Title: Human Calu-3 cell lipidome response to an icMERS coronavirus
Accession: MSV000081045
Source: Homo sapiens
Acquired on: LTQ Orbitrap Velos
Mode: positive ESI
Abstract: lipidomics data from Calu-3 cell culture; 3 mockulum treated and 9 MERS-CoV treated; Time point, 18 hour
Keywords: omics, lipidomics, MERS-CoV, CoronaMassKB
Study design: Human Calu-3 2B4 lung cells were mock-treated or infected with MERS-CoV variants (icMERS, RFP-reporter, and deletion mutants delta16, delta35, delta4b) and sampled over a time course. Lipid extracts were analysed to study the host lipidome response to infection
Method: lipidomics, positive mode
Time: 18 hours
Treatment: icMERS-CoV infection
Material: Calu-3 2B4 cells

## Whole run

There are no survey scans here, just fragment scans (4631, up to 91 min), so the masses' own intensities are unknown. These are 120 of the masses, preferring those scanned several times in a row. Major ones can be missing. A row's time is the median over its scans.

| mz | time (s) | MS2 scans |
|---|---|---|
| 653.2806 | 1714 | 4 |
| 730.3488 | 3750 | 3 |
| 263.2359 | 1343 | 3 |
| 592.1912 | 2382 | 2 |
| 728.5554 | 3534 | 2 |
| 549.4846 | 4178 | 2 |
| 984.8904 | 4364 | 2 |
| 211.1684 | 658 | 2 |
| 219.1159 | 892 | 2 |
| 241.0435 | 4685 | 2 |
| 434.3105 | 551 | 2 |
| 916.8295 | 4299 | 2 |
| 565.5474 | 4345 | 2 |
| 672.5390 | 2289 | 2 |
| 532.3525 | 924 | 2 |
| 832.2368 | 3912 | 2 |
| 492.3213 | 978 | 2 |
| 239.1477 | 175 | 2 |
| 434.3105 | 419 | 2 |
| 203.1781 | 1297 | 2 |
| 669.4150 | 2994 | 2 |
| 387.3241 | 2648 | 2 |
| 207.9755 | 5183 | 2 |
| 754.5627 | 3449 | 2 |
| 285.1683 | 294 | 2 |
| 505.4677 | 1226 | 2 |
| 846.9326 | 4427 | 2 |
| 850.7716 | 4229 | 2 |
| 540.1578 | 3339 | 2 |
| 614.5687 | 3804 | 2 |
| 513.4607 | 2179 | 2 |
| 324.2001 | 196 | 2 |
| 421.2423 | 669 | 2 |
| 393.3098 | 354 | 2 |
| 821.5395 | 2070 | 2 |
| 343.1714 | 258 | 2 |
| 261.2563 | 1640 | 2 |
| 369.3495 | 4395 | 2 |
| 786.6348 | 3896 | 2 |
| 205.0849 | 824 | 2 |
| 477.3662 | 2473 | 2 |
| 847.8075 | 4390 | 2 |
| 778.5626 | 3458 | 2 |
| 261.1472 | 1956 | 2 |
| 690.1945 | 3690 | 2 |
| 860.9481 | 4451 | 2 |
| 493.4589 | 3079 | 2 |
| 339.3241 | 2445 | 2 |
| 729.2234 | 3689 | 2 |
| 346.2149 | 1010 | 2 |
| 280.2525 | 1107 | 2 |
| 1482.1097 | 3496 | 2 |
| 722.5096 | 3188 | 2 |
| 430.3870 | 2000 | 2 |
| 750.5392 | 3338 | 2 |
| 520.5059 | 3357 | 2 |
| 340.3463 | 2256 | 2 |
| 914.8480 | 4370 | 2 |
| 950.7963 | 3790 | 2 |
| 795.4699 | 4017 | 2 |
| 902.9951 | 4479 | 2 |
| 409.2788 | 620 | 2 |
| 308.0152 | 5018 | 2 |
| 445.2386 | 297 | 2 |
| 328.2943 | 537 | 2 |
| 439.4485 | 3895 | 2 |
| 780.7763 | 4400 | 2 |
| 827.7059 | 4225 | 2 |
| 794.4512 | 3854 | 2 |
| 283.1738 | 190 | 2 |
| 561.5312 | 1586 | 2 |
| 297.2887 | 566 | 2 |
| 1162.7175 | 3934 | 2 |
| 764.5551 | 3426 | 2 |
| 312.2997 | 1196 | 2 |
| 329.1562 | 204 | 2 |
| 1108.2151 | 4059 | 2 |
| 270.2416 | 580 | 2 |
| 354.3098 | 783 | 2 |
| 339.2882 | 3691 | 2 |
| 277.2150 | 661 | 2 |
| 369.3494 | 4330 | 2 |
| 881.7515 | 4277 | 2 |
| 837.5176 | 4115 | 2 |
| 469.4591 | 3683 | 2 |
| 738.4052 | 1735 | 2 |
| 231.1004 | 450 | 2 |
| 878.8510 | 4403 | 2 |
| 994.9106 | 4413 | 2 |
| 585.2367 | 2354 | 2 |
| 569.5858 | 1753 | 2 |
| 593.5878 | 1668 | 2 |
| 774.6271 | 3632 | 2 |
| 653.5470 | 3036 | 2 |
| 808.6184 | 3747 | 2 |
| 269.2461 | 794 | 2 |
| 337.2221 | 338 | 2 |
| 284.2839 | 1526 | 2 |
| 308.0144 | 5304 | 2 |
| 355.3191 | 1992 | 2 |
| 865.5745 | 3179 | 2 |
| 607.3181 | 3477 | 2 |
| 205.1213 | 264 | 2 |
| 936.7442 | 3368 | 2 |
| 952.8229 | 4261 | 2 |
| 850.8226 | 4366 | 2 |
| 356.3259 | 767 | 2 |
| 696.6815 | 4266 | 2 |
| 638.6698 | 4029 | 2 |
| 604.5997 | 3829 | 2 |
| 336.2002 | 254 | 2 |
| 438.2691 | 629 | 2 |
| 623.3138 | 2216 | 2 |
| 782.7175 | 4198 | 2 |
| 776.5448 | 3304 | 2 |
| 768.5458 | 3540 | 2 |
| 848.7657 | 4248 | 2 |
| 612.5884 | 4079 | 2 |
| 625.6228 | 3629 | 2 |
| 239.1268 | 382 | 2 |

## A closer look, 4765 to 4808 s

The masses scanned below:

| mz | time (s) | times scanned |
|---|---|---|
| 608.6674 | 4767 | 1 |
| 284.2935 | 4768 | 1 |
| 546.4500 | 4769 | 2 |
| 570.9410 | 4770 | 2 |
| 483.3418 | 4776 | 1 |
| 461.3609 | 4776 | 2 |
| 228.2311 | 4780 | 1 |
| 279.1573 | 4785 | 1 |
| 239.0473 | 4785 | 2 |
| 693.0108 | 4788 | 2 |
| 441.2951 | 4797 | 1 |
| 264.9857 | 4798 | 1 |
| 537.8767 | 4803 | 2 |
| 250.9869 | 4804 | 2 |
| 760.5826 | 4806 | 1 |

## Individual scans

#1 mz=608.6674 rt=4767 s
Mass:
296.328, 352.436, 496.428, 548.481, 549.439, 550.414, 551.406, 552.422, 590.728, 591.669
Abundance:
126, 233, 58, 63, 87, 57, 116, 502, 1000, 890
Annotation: Reads as inorganic or metal-containing ion. Estimated probability 0.80.

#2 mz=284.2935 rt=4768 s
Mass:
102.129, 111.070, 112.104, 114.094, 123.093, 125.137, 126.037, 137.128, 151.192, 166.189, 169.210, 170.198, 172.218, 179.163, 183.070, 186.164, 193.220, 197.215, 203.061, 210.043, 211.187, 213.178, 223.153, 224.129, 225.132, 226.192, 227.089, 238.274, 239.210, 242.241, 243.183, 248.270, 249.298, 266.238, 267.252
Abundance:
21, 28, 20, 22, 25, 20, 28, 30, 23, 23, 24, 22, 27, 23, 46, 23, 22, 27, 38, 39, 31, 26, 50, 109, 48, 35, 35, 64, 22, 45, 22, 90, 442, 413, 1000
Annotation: Best ion formula, uncertain: C18H38NO+. Some main peaks are unassigned, so the spectrum may be mixed.

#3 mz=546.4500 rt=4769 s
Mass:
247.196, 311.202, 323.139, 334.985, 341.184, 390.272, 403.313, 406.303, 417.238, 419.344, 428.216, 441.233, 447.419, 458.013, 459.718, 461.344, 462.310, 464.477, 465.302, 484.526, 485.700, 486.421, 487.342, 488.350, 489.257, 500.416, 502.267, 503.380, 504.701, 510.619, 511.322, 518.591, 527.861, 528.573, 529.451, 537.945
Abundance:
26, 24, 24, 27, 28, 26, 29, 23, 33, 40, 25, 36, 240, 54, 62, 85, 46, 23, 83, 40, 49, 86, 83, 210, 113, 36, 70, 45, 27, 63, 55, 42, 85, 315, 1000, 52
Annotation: Best ion formula, uncertain: C34H60NO4+. A better scan would help confirm this.

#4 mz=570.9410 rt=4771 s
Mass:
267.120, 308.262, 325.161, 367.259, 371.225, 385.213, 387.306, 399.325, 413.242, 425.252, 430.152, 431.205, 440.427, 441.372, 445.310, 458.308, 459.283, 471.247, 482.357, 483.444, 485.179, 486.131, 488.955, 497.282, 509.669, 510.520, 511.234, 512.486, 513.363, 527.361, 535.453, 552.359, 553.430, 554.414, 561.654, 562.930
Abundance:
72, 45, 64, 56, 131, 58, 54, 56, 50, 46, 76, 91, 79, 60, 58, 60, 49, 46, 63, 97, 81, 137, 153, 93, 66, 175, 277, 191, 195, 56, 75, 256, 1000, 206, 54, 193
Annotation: Reads as inorganic or metal-containing ion. A better scan would help confirm this. Estimated probability 0.78.

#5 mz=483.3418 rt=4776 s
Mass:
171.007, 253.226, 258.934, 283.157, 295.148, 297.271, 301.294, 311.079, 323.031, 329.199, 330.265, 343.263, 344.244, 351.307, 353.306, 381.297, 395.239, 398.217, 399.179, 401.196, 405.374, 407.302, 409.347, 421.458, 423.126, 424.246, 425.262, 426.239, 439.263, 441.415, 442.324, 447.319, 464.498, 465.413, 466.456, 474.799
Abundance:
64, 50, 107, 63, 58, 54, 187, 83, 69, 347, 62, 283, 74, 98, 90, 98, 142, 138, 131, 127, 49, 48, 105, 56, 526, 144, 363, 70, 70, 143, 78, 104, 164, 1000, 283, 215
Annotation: The ion is C29H48NaO4+. A better scan would help confirm this.

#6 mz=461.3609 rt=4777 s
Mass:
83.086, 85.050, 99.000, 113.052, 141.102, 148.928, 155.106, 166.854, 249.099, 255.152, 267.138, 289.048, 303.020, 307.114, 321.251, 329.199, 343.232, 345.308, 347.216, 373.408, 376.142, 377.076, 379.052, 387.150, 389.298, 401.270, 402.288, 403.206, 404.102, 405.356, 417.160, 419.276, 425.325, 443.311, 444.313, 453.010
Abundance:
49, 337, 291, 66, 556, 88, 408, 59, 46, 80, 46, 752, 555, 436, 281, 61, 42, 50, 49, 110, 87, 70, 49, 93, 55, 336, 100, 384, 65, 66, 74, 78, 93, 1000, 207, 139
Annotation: The ion is C29H49O4+. A better scan would help confirm this. Some main peaks are unassigned, so the spectrum may be mixed.

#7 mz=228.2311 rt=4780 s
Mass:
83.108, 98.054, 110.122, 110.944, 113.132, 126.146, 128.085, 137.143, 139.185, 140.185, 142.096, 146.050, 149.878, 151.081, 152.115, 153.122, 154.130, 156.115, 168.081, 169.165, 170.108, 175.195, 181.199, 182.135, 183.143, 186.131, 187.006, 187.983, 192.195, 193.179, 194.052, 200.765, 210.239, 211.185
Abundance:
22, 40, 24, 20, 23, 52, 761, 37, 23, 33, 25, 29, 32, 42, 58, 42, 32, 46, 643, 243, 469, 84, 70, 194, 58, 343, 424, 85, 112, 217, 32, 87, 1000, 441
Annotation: Best ion formula, uncertain: C14H30NO+. Some main peaks are unassigned, so the spectrum may be mixed.

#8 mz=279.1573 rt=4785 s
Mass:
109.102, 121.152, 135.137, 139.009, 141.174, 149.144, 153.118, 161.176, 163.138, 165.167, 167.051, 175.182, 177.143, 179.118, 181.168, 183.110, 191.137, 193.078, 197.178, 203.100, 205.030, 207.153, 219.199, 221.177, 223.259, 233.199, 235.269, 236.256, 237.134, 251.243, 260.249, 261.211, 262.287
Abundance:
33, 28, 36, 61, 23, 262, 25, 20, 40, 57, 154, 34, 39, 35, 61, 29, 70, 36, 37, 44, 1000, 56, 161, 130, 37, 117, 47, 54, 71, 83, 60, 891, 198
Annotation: The ion is C16H23O4+. A better scan would help confirm this. Some main peaks are unassigned, so the spectrum may be mixed.

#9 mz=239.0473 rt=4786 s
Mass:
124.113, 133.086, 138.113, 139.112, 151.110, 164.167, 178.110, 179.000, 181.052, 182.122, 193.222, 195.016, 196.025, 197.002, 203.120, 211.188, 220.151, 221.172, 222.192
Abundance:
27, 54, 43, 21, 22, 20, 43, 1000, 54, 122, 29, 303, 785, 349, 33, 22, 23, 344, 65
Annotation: Precursor loses C3H6 to 197.002.

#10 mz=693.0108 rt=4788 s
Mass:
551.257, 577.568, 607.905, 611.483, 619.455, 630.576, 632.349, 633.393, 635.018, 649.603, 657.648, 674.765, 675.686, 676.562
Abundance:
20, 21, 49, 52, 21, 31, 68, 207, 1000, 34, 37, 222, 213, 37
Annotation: Reads as inorganic or metal-containing ion. A better scan would help confirm this. Estimated probability 0.78.

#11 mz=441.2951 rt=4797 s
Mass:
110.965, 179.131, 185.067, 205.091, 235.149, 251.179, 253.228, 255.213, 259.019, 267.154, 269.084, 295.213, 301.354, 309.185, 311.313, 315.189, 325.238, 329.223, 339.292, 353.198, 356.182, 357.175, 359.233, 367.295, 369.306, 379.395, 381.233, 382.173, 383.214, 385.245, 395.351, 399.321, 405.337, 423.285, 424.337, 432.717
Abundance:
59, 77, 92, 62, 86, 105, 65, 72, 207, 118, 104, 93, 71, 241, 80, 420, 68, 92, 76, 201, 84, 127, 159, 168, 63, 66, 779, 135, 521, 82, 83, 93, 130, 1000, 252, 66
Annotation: The ion is C26H42NaO4+. This ion alone may not settle the call.

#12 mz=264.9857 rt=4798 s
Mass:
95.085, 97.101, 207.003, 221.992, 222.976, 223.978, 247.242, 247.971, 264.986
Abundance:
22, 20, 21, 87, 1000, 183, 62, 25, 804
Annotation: Precursor loses C2H2O to 222.976. Formula candidates: C4H11O9P2+ 0.10.

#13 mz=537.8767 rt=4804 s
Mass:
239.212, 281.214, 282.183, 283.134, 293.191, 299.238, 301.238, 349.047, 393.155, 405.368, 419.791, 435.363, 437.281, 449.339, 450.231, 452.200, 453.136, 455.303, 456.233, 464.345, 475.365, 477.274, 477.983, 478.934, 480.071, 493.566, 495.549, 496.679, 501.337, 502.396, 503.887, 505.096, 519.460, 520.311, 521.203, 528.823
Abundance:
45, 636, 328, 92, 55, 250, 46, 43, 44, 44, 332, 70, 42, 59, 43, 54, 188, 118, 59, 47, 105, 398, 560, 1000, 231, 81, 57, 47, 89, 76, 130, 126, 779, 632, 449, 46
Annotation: Reads as inorganic or metal-containing ion. A better scan would help confirm this. Estimated probability 0.78.

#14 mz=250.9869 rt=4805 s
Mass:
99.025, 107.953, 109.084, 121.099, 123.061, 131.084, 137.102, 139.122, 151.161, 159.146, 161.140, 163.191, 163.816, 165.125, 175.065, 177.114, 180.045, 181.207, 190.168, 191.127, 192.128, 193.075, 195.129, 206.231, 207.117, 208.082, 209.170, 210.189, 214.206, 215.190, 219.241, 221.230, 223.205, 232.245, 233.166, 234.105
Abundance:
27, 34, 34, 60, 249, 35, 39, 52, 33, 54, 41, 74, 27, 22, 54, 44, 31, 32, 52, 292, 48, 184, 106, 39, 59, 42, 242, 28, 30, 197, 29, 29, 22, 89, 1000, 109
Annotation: Reads as inorganic or metal-containing ion. A better scan would help confirm this. Estimated probability 0.78.

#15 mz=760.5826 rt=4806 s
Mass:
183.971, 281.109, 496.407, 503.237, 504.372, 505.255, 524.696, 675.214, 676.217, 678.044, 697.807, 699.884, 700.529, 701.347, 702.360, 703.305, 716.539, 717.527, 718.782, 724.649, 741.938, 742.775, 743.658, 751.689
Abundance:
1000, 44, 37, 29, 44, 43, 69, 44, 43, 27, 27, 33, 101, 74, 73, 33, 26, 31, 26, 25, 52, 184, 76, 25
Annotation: Best ion formula, uncertain: C42H83NO8P+. A better scan would help confirm this. Some main peaks are unassigned, so the spectrum may be mixed.

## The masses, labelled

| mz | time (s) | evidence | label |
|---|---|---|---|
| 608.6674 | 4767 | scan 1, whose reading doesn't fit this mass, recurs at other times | unlabelled (perhaps background, or a peak's tail) |
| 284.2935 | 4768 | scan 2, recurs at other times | tentatively C18H38NO+ (the spectrum may be mixed) (perhaps background, or a peak's tail) |
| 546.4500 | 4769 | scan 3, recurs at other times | tentatively C34H60NO4+ (perhaps background, or a peak's tail) |
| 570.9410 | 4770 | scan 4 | probably an inorganic or metal-containing ion |
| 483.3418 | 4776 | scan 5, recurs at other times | probably C29H48NaO4+ (perhaps background, or a peak's tail) |
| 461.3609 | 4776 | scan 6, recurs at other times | probably C29H49O4+ (the spectrum may be mixed) (perhaps background, or a peak's tail) |
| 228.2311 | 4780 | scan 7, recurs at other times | tentatively C14H30NO+ (the spectrum may be mixed) (perhaps background, or a peak's tail) |
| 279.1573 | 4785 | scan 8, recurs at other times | probably C16H23O4+ (the spectrum may be mixed) (perhaps background, or a peak's tail) |
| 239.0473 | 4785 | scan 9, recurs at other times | unlabelled (perhaps background, or a peak's tail) |
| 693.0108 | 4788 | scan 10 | probably an inorganic or metal-containing ion |
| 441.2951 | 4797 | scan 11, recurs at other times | probably C26H42NaO4+ (perhaps background, or a peak's tail) |
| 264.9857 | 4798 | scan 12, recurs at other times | unlabelled (perhaps background, or a peak's tail) |
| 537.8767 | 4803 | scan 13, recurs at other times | probably an inorganic or metal-containing ion (perhaps background, or a peak's tail) |
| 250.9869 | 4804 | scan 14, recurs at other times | probably an inorganic or metal-containing ion (perhaps background, or a peak's tail) |
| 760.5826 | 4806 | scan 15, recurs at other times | tentatively C42H83NO8P+ (the spectrum may be mixed) (perhaps background, or a peak's tail) |